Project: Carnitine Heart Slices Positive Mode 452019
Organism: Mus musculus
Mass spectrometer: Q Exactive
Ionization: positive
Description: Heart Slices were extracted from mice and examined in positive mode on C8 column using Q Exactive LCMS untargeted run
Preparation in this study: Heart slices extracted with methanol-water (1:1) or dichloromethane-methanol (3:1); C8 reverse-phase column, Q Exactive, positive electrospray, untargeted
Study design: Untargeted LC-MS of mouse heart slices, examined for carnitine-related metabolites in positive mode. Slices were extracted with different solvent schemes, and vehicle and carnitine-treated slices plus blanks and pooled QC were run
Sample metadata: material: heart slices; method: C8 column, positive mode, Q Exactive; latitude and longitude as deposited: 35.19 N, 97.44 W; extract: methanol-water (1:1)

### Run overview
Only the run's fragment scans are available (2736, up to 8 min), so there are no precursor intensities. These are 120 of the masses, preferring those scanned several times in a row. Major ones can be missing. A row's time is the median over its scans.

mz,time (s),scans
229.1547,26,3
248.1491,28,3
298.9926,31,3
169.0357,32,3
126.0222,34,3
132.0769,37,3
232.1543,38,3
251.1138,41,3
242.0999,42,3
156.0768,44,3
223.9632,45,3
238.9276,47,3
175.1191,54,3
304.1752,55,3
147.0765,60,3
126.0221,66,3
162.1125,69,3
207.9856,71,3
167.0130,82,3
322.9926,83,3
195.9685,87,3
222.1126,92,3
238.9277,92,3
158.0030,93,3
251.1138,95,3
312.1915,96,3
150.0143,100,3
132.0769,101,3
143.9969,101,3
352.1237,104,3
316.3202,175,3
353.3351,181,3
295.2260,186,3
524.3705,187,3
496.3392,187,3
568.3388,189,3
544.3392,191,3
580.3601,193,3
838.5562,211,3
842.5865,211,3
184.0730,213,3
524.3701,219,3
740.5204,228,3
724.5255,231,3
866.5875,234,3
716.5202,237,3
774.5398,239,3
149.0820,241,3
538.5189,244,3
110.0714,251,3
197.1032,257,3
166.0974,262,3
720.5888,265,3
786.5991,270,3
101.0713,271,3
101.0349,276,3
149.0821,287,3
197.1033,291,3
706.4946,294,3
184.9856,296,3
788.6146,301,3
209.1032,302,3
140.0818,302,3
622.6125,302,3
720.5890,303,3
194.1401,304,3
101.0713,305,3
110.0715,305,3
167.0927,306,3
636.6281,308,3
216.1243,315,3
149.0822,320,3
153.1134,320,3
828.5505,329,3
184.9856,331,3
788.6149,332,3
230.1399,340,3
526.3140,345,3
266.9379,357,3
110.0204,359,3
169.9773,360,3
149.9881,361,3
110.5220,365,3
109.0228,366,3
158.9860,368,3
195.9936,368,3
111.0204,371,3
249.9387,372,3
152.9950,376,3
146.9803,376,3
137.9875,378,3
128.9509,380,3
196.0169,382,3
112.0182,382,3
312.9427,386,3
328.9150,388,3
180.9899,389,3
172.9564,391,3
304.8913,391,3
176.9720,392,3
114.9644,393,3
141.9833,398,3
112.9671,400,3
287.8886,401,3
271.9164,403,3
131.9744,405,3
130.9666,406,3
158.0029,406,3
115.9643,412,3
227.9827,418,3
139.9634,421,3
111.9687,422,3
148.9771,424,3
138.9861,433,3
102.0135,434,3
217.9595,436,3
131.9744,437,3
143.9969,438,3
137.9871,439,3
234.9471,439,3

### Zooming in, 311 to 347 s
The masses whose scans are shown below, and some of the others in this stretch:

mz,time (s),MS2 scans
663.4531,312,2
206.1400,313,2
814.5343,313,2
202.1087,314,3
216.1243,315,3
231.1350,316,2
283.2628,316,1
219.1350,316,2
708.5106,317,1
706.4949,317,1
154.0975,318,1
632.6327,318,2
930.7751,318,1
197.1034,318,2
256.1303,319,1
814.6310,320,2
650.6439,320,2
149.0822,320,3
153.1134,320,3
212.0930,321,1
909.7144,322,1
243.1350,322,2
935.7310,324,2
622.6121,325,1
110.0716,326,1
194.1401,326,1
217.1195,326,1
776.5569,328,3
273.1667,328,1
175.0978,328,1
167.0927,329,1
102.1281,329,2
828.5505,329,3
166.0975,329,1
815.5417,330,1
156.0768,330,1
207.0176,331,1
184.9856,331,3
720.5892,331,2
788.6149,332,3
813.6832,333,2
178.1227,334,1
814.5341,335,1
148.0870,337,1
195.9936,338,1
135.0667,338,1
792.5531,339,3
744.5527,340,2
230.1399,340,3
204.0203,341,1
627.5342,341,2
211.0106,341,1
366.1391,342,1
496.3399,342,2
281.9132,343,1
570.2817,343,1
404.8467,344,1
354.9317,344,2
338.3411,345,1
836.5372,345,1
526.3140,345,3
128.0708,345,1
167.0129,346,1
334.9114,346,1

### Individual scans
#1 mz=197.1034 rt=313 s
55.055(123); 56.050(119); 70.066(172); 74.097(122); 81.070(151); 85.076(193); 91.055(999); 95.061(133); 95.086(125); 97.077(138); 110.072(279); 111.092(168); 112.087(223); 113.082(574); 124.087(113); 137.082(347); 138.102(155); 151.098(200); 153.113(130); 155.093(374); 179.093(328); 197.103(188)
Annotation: Ion C8H13N4O2+, likely [M+H]+ of C8H12N4O2; structure open. A better scan would help confirm this. Confidence 0.81.
Assigned peaks: 55.055 C4H7+ | 56.050 C3H6N+ | 70.066 C4H8N+ | 81.070 C6H9+ | 85.076 C4H9N2+ | 95.061 C5H7N2+ | 97.077 C5H9N2+ | 110.072 C5H8N3+ | 111.092 C6H11N2+ | 112.087 C5H10N3+ | 113.082 C4H9N4+ | 124.087 C6H10N3+ | 137.082 C6H9N4+ | 138.102 C7H12N3+ | 151.098 C7H11N4+ | 155.093 C6H11N4O+ | 179.093 C8H11N4O+ | 197.103 precursor

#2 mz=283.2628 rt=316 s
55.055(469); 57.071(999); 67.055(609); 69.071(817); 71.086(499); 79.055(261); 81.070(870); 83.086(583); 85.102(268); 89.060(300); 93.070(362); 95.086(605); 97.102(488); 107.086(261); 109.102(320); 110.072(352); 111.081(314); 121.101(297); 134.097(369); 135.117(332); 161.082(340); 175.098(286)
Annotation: Ion C18H35O2+, likely [M+H]+ of C18H34O2; structure open. Confidence 0.80. Class: Fatty Acyls.
Assigned peaks: 55.055 C4H7+ | 57.071 C4H9+ | 67.055 C5H7+ | 69.071 C5H9+ | 71.086 C5H11+ | 79.055 C6H7+ | 81.070 C6H9+ | 83.086 C6H11+ | 85.102 C6H13+ | 93.070 C7H9+ | 95.086 C7H11+ | 97.102 C7H13+ | 107.086 C8H11+ | 109.102 C8H13+ | 111.081 C7H11O+ | 121.101 C9H13+ | 135.117 C10H15+

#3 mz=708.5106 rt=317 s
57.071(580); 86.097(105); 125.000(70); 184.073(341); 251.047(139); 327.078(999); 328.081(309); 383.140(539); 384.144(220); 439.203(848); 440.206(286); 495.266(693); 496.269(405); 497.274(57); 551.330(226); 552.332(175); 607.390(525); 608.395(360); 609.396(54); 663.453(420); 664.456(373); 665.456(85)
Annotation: By mass alone: 86.097 C5H12N+, 57.071 C4H9+. No confident formula. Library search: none.

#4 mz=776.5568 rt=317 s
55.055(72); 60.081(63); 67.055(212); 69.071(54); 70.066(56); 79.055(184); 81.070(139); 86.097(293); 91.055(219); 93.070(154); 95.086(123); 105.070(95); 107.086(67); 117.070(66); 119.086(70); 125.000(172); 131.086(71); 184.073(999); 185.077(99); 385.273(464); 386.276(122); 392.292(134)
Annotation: Best ion formula, uncertain: C45H79NO7P+. Confidence 0.85. Class: Glycerophospholipids.
Assigned peaks: 55.055 C4H7+ | 60.081 C3H10N+ | 67.055 C5H7+ | 69.071 C5H9+ | 70.066 C4H8N+ | 79.055 C6H7+ | 81.070 C6H9+ | 86.097 C5H12N+ | 91.055 C7H7+ | 93.070 C7H9+ | 95.086 C7H11+ | 105.070 C8H9+ | 107.086 C8H11+ | 117.070 C9H9+ | 119.086 C9H11+ | 125.000 C2H6O4P+ | 131.086 C10H11+ | 184.073 C5H15NO4P+ | 392.292 C20H43NO4P+

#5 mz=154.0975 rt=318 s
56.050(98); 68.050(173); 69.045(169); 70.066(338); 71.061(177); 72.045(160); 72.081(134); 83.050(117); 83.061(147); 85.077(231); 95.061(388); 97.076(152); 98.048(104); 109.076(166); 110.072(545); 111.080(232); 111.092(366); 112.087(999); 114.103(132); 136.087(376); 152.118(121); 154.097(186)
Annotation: [M+H]+ of C7H11N3O; best candidate, uncertain: N-Acetylhistamine, CC(=O)NCCc1c[nH]cn1. Confidence 0.59.
Assigned peaks: 56.050 C3H6N+ | 68.050 C4H6N+ | 69.045 C3H5N2+ | 70.066 C4H8N+ | 71.061 C3H7N2+ | 72.045 C3H6NO+ | 72.081 C4H10N+ | 83.050 C5H7O+ | 83.061 C4H7N2+ | 85.077 C4H9N2+ | 95.061 C5H7N2+ | 97.076 C5H9N2+ | 109.076 C6H9N2+ | 110.072 C5H8N3+ | 111.092 C6H11N2+ | 112.087 C5H10N3+ | 136.087 C7H10N3+ | 154.097 precursor
Structure candidates for C7H11N3O [M+H]+, most likely first: N-Acetylhistamine, CC(=O)NCCc1c[nH]cn1 (0.59) | other (0.41)

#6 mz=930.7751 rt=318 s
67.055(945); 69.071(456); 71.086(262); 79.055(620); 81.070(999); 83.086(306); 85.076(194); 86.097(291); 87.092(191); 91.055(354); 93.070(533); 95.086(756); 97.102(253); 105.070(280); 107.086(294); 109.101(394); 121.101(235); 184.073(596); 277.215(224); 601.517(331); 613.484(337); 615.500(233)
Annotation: By mass alone: 121.101 C9H13+, 109.101 C8H13+, 107.086 C8H11+, 105.070 C8H9+, 97.102 C7H13+, 95.086 C7H11+, 93.070 C7H9+, 91.055 C7H7+, 87.092 C4H11N2+, 86.097 C5H12N+, 85.076 C4H9N2+, 83.086 C6H11+, 81.070 C6H9+, 79.055 C6H7+, 71.086 C5H11+, 69.071 C5H9+, 67.055 C5H7+. Possible markers: 91.055 (benzyl or tropylium). No confident formula. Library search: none.

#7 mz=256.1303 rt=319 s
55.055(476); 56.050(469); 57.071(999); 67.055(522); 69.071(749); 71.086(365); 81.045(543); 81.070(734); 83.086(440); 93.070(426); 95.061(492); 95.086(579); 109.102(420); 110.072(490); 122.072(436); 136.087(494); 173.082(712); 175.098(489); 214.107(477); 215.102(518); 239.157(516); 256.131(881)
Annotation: By mass alone: 136.087 C7H10N3+, 122.072 C6H8N3+, 109.102 C8H13+, 95.086 C7H11+, 95.061 C5H7N2+, 93.070 C7H9+, 83.086 C6H11+, 81.070 C6H9+, 81.045 C4H5N2+, 71.086 C5H11+, 69.071 C5H9+, 67.055 C5H7+, 57.071 C4H9+, 56.050 C3H6N+, 55.055 C4H7+. No confident formula. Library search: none.

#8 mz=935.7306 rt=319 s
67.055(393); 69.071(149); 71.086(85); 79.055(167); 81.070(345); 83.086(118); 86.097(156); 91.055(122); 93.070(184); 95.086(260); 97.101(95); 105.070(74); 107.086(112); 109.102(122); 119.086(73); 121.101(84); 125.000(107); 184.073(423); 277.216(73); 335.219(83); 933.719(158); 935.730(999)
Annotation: By mass alone: 121.101 C9H13+, 119.086 C9H11+, 109.102 C8H13+, 107.086 C8H11+, 105.070 C8H9+, 97.101 C7H13+, 95.086 C7H11+, 93.070 C7H9+, 91.055 C7H7+, 86.097 C5H12N+, 83.086 C6H11+, 81.070 C6H9+, 79.055 C6H7+, 71.086 C5H11+, 69.071 C5H9+, 67.055 C5H7+. Possible markers: 91.055 (benzyl or tropylium). No confident formula. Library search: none.

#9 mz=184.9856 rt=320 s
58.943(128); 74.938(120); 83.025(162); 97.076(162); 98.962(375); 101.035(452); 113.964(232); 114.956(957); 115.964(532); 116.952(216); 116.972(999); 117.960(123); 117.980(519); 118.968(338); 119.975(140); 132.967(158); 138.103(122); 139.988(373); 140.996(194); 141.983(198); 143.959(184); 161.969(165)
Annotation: Likely inorganic or metal-containing ion. Confidence 0.80.

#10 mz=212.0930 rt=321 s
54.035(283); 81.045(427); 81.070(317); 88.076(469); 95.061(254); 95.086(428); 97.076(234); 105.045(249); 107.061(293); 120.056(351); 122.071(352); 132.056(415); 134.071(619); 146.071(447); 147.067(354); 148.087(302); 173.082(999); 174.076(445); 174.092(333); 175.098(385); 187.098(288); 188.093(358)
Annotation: By mass alone: 148.087 C8H10N3+, 134.071 C7H8N3+, 132.056 C7H6N3+, 120.056 C6H6N3+, 105.045 C6H5N2+, 97.076 C5H9N2+, 95.086 C7H11+, 95.061 C5H7N2+, 88.076 C4H10NO+, 81.070 C6H9+, 81.045 C4H5N2+, 54.035 C3H4N+. No confident formula. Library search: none.

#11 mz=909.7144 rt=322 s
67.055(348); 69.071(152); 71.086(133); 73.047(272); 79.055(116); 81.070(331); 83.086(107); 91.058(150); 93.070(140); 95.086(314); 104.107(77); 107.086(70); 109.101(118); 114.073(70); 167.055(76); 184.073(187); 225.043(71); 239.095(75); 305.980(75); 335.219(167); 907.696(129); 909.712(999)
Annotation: By mass alone: 109.101 C8H13+, 107.086 C8H11+, 104.107 C5H14NO+, 95.086 C7H11+, 93.070 C7H9+, 83.086 C6H11+, 81.070 C6H9+, 79.055 C6H7+, 71.086 C5H11+, 69.071 C5H9+, 67.055 C5H7+. Possible markers: 104.107 (choline). No confident formula. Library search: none.

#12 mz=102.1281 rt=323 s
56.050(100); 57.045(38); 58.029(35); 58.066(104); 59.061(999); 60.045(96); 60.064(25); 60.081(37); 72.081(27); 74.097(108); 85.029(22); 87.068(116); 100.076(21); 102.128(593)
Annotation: Ion formula C6H16N+; adduct and structure open.

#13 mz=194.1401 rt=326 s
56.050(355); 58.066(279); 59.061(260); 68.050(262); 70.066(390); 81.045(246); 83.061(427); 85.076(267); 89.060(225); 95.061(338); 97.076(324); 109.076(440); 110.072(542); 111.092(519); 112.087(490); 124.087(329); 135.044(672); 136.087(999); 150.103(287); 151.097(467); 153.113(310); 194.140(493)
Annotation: Best ion formula, uncertain: C9H16N5+. Confidence 0.57.
Assigned peaks: 56.050 C3H6N+ | 58.066 C3H8N+ | 59.061 C2H7N2+ | 68.050 C4H6N+ | 70.066 C4H8N+ | 81.045 C4H5N2+ | 83.061 C4H7N2+ | 85.076 C4H9N2+ | 95.061 C5H7N2+ | 97.076 C5H9N2+ | 109.076 C6H9N2+ | 110.072 C5H8N3+ | 111.092 C6H11N2+ | 112.087 C5H10N3+ | 124.087 C6H10N3+ | 136.087 C7H10N3+ | 150.103 C8H12N3+ | 151.097 C7H11N4+ | 153.113 C7H13N4+ | 194.140 precursor

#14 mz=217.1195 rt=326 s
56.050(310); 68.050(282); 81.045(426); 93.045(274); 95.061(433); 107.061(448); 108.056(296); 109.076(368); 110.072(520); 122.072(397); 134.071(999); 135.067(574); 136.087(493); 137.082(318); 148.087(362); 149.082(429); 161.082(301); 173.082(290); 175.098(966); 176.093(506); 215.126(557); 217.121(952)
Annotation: Best ion formula, uncertain: C10H13N6+. Confidence 0.53.
Assigned peaks: 56.050 C3H6N+ | 68.050 C4H6N+ | 81.045 C4H5N2+ | 93.045 C5H5N2+ | 95.061 C5H7N2+ | 107.061 C6H7N2+ | 108.056 C5H6N3+ | 109.076 C6H9N2+ | 110.072 C5H8N3+ | 122.072 C6H8N3+ | 134.071 C7H8N3+ | 135.067 C6H7N4+ | 136.087 C7H10N3+ | 137.082 C6H9N4+ | 148.087 C8H10N3+ | 149.082 C7H9N4+ | 161.082 C8H9N4+ | 173.082 C9H9N4+ | 175.098 C9H11N4+ | 176.093 C8H10N5+ | 217.121 precursor

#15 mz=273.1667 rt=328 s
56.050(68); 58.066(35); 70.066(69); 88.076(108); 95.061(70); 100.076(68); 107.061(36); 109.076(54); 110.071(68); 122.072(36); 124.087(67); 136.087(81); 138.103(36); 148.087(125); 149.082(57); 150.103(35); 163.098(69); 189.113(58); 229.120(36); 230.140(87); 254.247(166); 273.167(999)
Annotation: By mass alone: 148.087 C8H10N3+, 138.103 C7H12N3+, 136.087 C7H10N3+, 124.087 C6H10N3+, 110.071 C5H8N3+, 109.076 C6H9N2+, 70.066 C4H8N+, 58.066 C3H8N+, 56.050 C3H6N+. Possible markers: 110.071 (histidine immonium), 70.066 (proline immonium). No confident formula. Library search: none.

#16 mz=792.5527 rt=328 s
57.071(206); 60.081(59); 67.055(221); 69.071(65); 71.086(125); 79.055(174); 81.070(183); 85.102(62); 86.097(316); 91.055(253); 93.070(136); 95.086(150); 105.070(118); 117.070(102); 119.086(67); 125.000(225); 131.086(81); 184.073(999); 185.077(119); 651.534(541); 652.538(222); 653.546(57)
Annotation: Best ion formula, uncertain: C45H79NO8P+. Confidence 0.85. Class: Glycerophospholipids.
Assigned peaks: 57.071 C4H9+ | 60.081 C3H10N+ | 67.055 C5H7+ | 69.071 C5H9+ | 71.086 C5H11+ | 79.055 C6H7+ | 81.070 C6H9+ | 85.102 C6H13+ | 86.097 C5H12N+ | 91.055 C7H7+ | 93.070 C7H9+ | 95.086 C7H11+ | 105.070 C8H9+ | 117.070 C9H9+ | 119.086 C9H11+ | 125.000 C2H6O4P+ | 131.086 C10H11+ | 184.073 C5H15NO4P+

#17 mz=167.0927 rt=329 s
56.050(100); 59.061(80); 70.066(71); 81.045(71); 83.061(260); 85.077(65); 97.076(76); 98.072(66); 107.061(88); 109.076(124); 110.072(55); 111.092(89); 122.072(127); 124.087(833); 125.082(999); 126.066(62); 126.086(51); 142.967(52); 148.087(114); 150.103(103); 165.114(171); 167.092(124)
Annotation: Ion C7H11N4O+, likely [M+H]+ of C7H10N4O; structure open. Confidence 0.70.
Assigned peaks: 56.050 C3H6N+ | 59.061 C2H7N2+ | 70.066 C4H8N+ | 81.045 C4H5N2+ | 83.061 C4H7N2+ | 85.077 C4H9N2+ | 97.076 C5H9N2+ | 98.072 C4H8N3+ | 107.061 C6H7N2+ | 109.076 C6H9N2+ | 110.072 C5H8N3+ | 111.092 C6H11N2+ | 122.072 C6H8N3+ | 124.087 C6H10N3+ | 125.082 C5H9N4+ | 126.066 C5H8N3O+ | 167.092 precursor

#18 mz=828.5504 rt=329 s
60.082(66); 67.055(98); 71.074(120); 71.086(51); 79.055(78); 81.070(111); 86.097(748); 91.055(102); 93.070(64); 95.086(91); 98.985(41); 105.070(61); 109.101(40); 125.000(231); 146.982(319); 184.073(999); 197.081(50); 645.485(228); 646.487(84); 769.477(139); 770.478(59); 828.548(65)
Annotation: Best ion formula, uncertain: C46H80NNaO8P+. Confidence 0.85. Class: Glycerophospholipids.
Assigned peaks: 60.082 C3H10N+ | 67.055 C5H7+ | 71.086 C5H11+ | 79.055 C6H7+ | 81.070 C6H9+ | 86.097 C5H12N+ | 91.055 C7H7+ | 93.070 C7H9+ | 95.086 C7H11+ | 105.070 C8H9+ | 109.101 C8H13+ | 146.982 C2H5NaO4P+ | 197.081 C10H13O4+ | 769.477 C43H71NaO8P+ | 828.548 precursor

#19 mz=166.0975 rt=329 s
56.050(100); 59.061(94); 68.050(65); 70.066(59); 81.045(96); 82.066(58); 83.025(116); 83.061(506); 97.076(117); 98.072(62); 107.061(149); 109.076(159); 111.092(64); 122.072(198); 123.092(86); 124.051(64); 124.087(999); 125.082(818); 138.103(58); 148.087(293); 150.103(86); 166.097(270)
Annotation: Ion C8H12N3O+, likely [M+H]+ of C8H11N3O; structure open. Confidence 0.85.
Assigned peaks: 56.050 C3H6N+ | 59.061 C2H7N2+ | 68.050 C4H6N+ | 70.066 C4H8N+ | 81.045 C4H5N2+ | 82.066 C5H8N+ | 83.025 C3H3N2O+ | 83.061 C4H7N2+ | 97.076 C5H9N2+ | 98.072 C4H8N3+ | 107.061 C6H7N2+ | 109.076 C6H9N2+ | 111.092 C6H11N2+ | 122.072 C6H8N3+ | 123.092 C7H11N2+ | 124.051 C5H6N3O+ | 124.087 C6H10N3+ | 138.103 C7H12N3+ | 148.087 C8H10N3+ | 166.097 precursor
Structure candidates for C8H11N3O [M+H]+, most likely first: N-(2,5-dimethylpyrimidin-4-yl)acetamide, CC(=O)Nc1nc(C)ncc1C (in silico) (0.09) | CC(=O)Nc1cnc(C)nc1C (in silico) (0.04) | CC(=O)Nc1nc(C)cnc1C (in silico) (0.04) | other (0.83)

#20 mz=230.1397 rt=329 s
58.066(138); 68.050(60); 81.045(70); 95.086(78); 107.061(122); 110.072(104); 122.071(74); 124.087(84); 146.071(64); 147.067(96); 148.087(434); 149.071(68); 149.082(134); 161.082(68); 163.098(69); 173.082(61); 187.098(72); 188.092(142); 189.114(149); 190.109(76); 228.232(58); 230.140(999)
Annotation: Best ion formula, uncertain: C12H16N5+. A better scan would help confirm this. Confidence 0.81.
Assigned peaks: 58.066 C3H8N+ | 68.050 C4H6N+ | 81.045 C4H5N2+ | 95.086 C7H11+ | 107.061 C6H7N2+ | 110.072 C5H8N3+ | 122.071 C6H8N3+ | 124.087 C6H10N3+ | 146.071 C8H8N3+ | 147.067 C7H7N4+ | 148.087 C8H10N3+ | 149.071 C6H7N5+• | 149.082 C7H9N4+ | 161.082 C8H9N4+ | 163.098 C8H11N4+ | 187.098 C10H11N4+ | 189.114 C10H13N4+ | 190.109 C9H12N5+ | 230.140 precursor

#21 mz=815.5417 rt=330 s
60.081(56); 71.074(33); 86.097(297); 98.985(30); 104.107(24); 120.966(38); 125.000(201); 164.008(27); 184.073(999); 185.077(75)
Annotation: By mass alone: 86.097 C5H12N+, 60.081 C3H10N+. No confident formula. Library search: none.

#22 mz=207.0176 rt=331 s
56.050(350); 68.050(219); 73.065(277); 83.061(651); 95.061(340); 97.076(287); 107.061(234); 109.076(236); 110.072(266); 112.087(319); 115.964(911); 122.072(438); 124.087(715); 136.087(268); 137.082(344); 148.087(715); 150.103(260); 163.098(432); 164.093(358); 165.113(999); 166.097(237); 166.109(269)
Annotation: Likely inorganic or metal-containing ion. A better scan would help confirm this. Confidence 0.77.

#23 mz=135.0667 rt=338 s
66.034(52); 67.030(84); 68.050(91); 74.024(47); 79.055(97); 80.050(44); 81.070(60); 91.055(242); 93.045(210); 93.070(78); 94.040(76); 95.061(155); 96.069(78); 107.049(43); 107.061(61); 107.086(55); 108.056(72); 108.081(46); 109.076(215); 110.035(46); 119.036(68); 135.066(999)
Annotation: Best ion formula, uncertain: C6H7N4+.

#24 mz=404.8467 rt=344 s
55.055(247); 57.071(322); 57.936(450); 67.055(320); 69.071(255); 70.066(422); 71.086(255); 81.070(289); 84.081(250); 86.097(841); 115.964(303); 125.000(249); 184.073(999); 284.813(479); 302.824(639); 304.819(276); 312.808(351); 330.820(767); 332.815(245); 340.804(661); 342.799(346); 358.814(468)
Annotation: By mass alone: 86.097 C5H12N+, 84.081 C5H10N+, 81.070 C6H9+, 71.086 C5H11+, 70.066 C4H8N+, 69.071 C5H9+, 67.055 C5H7+, 57.071 C4H9+, 55.055 C4H7+. Possible markers: 84.081 (lysine or pipecolate immonium), 70.066 (proline immonium). No confident formula. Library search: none.

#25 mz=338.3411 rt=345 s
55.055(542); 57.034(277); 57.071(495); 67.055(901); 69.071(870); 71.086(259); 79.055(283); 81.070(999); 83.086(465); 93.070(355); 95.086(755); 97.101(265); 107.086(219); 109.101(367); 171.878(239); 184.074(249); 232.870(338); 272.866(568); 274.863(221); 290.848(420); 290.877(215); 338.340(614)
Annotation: Ranked ion formulas (unconfirmed): C22H44NO+, score 0.80. The first would be C22H43NO as [M+H]+. Under C22H44NO+: assigned ions: 109.101 C8H13+, 107.086 C8H11+, 97.101 C7H13+, 95.086 C7H11+, 93.070 C7H9+, 83.086 C6H11+, 81.070 C6H9+, 79.055 C6H7+, 71.086 C5H11+, 69.071 C5H9+, 67.055 C5H7+, 57.071 C4H9+, 57.034 C3H5O+, 55.055 C4H7+. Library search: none.

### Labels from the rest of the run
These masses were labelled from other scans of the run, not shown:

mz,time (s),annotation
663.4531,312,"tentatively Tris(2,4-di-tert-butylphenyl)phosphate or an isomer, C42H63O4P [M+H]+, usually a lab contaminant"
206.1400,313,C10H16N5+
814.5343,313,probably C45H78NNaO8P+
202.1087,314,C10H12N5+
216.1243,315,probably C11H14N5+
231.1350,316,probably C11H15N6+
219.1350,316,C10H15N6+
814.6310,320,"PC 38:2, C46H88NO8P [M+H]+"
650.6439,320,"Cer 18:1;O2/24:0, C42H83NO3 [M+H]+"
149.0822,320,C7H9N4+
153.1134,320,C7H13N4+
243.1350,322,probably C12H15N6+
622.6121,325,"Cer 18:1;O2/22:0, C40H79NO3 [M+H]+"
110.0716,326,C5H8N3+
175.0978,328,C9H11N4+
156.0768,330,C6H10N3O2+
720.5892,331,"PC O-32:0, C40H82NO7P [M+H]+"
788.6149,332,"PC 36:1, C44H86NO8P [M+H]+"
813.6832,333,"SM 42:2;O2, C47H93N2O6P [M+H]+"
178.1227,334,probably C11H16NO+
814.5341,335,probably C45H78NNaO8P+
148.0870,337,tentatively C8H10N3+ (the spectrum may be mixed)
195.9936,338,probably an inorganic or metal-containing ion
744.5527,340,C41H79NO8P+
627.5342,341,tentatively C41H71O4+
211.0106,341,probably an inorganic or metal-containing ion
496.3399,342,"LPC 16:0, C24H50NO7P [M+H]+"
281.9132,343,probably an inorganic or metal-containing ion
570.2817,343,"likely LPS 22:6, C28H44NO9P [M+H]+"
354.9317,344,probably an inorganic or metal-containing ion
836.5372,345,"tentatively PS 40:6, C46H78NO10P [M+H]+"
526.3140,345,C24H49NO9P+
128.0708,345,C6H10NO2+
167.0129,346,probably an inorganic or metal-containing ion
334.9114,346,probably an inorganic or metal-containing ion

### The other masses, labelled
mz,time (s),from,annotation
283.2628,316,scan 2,probably C18H34O2 [M+H]+
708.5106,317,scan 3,unknown
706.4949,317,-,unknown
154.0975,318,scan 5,"tentatively N-Acetylhistamine, C7H11N3O [M+H]+"
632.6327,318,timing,probably [M+H-H2O]+ of the molecule that gives 650.6439 (Cer 18:1;O2/24:0)
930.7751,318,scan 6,unknown
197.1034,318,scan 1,probably C8H12N4O2 [M+H]+
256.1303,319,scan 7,unknown
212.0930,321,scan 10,unknown
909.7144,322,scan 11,unknown
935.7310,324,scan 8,unknown
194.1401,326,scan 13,tentatively C9H16N5+
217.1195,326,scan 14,tentatively C10H13N6+
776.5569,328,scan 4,tentatively C45H79NO7P+
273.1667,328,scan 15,unknown
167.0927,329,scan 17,probably C7H10N4O [M+H]+
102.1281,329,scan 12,probably C6H16N+
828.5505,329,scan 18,tentatively C46H80NNaO8P+
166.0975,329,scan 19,probably C8H11N3O [M+H]+
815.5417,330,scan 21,unknown
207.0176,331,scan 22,probably an inorganic or metal-containing ion
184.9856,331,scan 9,probably an inorganic or metal-containing ion
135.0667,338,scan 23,tentatively C6H7N4+
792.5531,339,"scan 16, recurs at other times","tentatively C45H79NO8P+ (perhaps background, or a peak's tail)"
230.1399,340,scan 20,tentatively C12H16N5+
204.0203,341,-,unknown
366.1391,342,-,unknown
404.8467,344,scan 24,unknown
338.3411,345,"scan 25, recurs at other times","unknown (perhaps background, or a peak's tail)"

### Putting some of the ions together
- At 320 s, 2 masses probably come from one molecule, Cer 18:1;O2/24:0 (C42H83NO3): 650.6439 [M+H]+ and 632.6327 [M+H-H2O]+.